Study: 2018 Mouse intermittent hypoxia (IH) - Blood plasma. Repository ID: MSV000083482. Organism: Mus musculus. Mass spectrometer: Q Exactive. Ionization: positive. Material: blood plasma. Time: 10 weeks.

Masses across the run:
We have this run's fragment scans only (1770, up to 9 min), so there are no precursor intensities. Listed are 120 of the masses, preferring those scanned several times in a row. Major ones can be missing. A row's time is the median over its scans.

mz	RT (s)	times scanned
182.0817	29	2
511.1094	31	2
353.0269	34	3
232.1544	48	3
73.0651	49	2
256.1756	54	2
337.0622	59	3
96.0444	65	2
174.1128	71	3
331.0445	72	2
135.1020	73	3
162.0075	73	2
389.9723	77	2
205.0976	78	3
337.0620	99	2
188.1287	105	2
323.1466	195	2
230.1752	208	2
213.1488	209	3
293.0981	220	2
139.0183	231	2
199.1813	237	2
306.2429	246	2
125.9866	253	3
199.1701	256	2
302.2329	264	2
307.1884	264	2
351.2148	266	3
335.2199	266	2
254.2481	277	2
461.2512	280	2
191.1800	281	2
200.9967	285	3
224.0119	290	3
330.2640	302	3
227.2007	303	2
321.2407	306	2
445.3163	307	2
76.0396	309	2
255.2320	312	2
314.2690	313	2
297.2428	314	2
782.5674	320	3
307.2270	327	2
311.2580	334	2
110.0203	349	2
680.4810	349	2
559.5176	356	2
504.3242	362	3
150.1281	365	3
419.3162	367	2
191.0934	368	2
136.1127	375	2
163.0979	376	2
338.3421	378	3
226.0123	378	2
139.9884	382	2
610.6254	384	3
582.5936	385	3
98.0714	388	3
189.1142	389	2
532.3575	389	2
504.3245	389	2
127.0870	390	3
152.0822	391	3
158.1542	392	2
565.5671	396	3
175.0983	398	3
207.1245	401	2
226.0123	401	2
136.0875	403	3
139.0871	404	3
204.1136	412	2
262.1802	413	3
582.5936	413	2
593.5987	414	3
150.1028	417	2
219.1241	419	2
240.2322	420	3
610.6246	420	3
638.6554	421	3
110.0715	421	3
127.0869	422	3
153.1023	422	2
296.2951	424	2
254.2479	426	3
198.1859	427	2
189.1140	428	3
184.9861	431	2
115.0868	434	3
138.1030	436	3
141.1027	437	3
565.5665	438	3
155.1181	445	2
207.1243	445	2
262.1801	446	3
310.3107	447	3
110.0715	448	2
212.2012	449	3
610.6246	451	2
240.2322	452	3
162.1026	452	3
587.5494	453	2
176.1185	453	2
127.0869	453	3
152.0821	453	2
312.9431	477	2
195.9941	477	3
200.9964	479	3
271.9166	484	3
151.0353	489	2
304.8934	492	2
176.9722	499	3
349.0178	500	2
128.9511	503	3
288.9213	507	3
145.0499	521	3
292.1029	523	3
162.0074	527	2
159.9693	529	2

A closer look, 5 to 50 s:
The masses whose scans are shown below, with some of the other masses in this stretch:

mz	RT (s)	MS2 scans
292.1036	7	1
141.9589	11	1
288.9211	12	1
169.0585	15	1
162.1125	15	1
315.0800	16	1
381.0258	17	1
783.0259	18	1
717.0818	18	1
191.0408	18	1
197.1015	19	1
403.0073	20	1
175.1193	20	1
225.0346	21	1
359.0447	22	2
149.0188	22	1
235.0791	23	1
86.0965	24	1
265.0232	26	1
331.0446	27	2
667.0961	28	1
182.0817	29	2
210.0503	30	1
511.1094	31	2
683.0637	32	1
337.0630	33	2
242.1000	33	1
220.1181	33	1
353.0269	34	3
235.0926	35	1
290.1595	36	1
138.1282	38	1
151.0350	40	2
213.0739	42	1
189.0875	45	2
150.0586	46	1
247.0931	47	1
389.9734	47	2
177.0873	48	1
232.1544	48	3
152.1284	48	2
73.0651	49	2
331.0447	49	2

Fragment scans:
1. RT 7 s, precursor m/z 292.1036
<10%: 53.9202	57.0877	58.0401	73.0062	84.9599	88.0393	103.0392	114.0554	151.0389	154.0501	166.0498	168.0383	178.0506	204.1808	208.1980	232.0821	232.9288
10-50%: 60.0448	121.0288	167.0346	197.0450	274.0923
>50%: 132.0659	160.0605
Fragment formulas: 160.0605 C6H10NO4+, 132.0659 C5H10NO3+. Composition C11H18NO8+; not identified further.

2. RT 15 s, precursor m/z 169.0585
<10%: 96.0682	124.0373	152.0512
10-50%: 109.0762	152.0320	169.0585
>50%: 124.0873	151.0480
Peaks explained: 152.0320 C5H7NNaO3+, 151.0480 C5H8N2NaO2+, 124.0373 C4H7NNaO2+. C5H10N2O3, seen as [M+Na]+; assigned to Glutamine, NC(=O)CCC(N)C(=O)O. Likely class: Carboxylic acids and derivatives.
Ranked candidates for C5H10N2O3 [M+Na]+: 94% Glutamine, NC(=O)CCC(N)C(=O)O | 6% not listed

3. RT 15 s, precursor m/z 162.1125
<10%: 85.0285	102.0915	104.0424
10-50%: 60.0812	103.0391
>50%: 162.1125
Fragments: 103.0391 C4H7O3+, 102.0915 C5H12NO+, 60.0812 C3H10N+. Composition C7H16NO3+; not identified further.

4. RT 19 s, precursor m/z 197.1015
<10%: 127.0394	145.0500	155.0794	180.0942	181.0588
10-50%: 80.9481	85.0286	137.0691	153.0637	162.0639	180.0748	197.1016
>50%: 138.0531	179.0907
Losses: H2O (water) to 179.0907. Level 2: Arginine | C6H14N4O2 | [M+Na]+ | N(CCCC(N)C(=O)O)C(=N)N Stereochemistry is not determined.

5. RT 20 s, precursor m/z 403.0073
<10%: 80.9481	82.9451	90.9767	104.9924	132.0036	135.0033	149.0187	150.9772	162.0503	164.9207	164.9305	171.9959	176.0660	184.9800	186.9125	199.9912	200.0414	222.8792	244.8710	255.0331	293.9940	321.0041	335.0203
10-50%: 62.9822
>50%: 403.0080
Likely inorganic or metal-containing ion.

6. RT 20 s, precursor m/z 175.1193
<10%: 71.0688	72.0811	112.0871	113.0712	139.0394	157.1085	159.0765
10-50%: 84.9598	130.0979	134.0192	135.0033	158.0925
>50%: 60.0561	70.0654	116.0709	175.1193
Elutes with scan 4, and the two masses fit one molecule, C6H14N4O2, as [M+Na]+ there and [M+H]+ here. Fragments: 158.0925 C6H12N3O2+, 130.0979 C5H12N3O+, 116.0709 C5H10NO2+, 112.0871 C5H10N3+, 72.0811 C4H10N+, 70.0654 C4H8N+. Arginine, C6H14N4O2, [M+H]+, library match (level 2). SMILES N=C(N)NCCCC(N)C(=O)O No standard was run, so an isomer is possible.

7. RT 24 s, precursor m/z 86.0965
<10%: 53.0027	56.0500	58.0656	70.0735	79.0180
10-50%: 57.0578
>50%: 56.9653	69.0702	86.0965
Peaks explained: 69.0702 C5H9+, 58.0656 C3H8N+, 56.0500 C3H6N+. Composition C5H12N+; not identified further.
Ranked candidates: 5% 1-amino-2-methylbutan-2-ol, CCC(C)(O)CN as [M+H-H2O]+ | 5% 2-methylbutan-1-imine, CCC(C)C=N as [M+H]+ | 90% not listed

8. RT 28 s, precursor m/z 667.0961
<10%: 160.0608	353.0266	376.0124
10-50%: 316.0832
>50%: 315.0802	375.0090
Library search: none. Candidate ion formulas, none certain: C19H27N2O24+, score 0.13.

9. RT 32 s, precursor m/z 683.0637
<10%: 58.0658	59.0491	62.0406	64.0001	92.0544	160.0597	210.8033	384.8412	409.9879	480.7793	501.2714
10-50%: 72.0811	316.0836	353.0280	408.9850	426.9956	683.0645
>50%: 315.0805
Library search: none. No confident formula. By mass alone: 72.0811 C4H10N+, 59.0491 C3H7O+, 58.0658 C3H8N+.

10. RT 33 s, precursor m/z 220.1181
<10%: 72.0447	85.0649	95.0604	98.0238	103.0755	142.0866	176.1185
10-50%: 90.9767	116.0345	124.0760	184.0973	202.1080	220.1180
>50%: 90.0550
Losses: H2O (water) to 202.1080, H4O2 (two waters) to 184.0973. C9H17NO5, seen as [M+H]+. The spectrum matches pantothenic acid, CC(C)(CO)C(O)C(=O)NCCC(=O)O (MSI level 2). Isomers are not excluded.

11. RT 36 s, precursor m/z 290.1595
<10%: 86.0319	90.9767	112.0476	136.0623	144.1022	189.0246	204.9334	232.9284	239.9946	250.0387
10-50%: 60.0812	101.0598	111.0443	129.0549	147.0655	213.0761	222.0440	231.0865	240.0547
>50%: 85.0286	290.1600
Fragments: 213.0761 C10H13O5+, 147.0655 C6H11O4+, 129.0549 C6H9O3+, 111.0443 C6H7O2+, 85.0286 C4H5O2+, 60.0812 C3H10N+. Lipid: CAR 6:1;O2 (C13H23NO6, [M+H]+). Only the carbons, unsaturation and extra oxygens of the chain are known.

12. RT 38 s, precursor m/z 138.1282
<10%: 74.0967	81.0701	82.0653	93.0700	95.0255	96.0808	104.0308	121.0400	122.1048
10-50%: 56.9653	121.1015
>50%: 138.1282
Fragment formulas: 121.1015 C9H13+, 96.0808 C6H10N+, 93.0700 C7H9+. Composition C9H16N+; not identified further.

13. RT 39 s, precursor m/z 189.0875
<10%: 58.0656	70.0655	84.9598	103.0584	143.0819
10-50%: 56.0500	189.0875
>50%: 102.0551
Composition C7H13N2O4+; not identified further. Possibly formed in the source.

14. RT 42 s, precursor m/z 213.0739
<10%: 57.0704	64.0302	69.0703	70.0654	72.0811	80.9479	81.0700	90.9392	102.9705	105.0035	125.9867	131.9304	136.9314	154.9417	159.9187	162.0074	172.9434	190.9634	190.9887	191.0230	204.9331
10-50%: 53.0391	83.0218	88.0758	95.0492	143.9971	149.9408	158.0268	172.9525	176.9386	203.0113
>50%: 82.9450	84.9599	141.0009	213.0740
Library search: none. No confident formula. By mass alone: 81.0700 C6H9+, 70.0654 C4H8N+, 57.0704 C4H9+, 53.0391 C4H5+.

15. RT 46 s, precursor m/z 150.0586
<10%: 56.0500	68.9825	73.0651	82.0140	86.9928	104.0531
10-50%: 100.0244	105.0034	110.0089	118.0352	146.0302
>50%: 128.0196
Fragments: 104.0531 C4H10NS+, 73.0651 C4H9O+, 56.0500 C3H6N+. Ion formula probably C5H12NO2S+. Much of the strong signal is not assigned to this ion.

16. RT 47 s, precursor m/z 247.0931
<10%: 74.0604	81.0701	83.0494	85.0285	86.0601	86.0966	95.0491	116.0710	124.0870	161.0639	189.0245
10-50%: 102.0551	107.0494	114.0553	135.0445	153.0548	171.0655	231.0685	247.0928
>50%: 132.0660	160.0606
Fragments: 160.0606 C6H10NO4+, 132.0660 C5H10NO3+, 114.0553 C5H8NO2+, 107.0494 C7H7O+. Composition C9H15N2O6+; not identified further.
Ranked candidates: 8% O=C(O)CN(CO)CCN(CC(=O)O)CC(=O)O as [M+H-H2O]+ | 4% C=[N+](CCN(CC(=O)O)CC(=O)O)CC(=O)O as [M]+ | 88% not listed

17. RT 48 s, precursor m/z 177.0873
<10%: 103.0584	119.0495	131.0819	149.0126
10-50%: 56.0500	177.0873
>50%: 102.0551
Fragments: 131.0819 C5H11N2O2+, 102.0551 C4H8NO2+, 56.0500 C3H6N+. Likely formula C6H12N2O4 ([M+H]+, ion C6H13N2O4+). Likely class: Carboxylic acids and derivatives.
Ranked candidates for C6H12N2O4 [M+H]+: 55% Ethylenediaminediacetic acid, O=C(O)CNCCNCC(=O)O | 11% 2-[2-aminoethyl(carboxymethyl)amino]acetic acid, NCCN(CC(=O)O)CC(=O)O | 34% not listed

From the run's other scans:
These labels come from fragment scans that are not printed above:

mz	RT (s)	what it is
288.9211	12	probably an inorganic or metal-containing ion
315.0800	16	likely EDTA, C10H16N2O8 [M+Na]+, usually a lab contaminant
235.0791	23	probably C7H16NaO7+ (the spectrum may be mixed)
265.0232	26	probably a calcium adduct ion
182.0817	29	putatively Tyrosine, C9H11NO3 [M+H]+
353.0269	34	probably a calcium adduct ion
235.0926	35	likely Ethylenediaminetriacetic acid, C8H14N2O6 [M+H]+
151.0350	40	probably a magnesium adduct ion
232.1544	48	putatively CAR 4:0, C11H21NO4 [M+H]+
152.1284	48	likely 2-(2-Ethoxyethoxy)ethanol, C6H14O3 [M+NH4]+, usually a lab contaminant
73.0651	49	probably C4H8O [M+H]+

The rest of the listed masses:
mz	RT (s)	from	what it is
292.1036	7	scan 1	C11H18NO8+
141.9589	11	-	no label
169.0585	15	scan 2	Glutamine, C5H10N2O3 [M+Na]+
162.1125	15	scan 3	C7H16NO3+
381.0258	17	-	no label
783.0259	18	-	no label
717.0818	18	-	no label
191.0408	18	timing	probably [M+2Na-H]+ of the molecule that gives 169.0585 (Glutamine)
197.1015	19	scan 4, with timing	probably [M+Na]+ of the molecule that gives 175.1193 (putatively Arginine)
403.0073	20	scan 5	probably an inorganic or metal-containing ion
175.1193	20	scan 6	putatively Arginine, C6H14N4O2 [M+H]+
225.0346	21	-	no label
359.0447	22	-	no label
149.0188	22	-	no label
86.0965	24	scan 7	C5H12N+
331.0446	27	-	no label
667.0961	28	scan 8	no label
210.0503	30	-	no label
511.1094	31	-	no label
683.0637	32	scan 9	no label
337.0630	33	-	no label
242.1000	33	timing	probably [M+Na]+ of the molecule that gives 220.1181 (putatively pantothenic acid)
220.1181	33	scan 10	putatively pantothenic acid, C9H17NO5 [M+H]+
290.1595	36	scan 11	CAR 6:1;O2, C13H23NO6 [M+H]+
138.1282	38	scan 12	C9H16N+
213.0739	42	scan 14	no label
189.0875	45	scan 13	C7H13N2O4+
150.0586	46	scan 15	tentatively C5H12NO2S+ (the spectrum may be mixed)
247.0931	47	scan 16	C9H15N2O6+
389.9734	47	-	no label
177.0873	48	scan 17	probably C6H12N2O4 [M+H]+
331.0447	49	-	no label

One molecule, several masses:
- At 15 s, 2 masses probably come from one molecule, Glutamine (C5H10N2O3): 169.0585 [M+Na]+ and 191.0408 [M+2Na-H]+.
- At 20 s, 2 masses probably come from one molecule, putatively Arginine (C6H14N4O2): 175.1193 [M+H]+ and 197.1015 [M+Na]+.
- At 33 s, 2 masses probably come from one molecule, putatively pantothenic acid (C9H17NO5): 220.1181 [M+H]+ and 242.1000 [M+Na]+.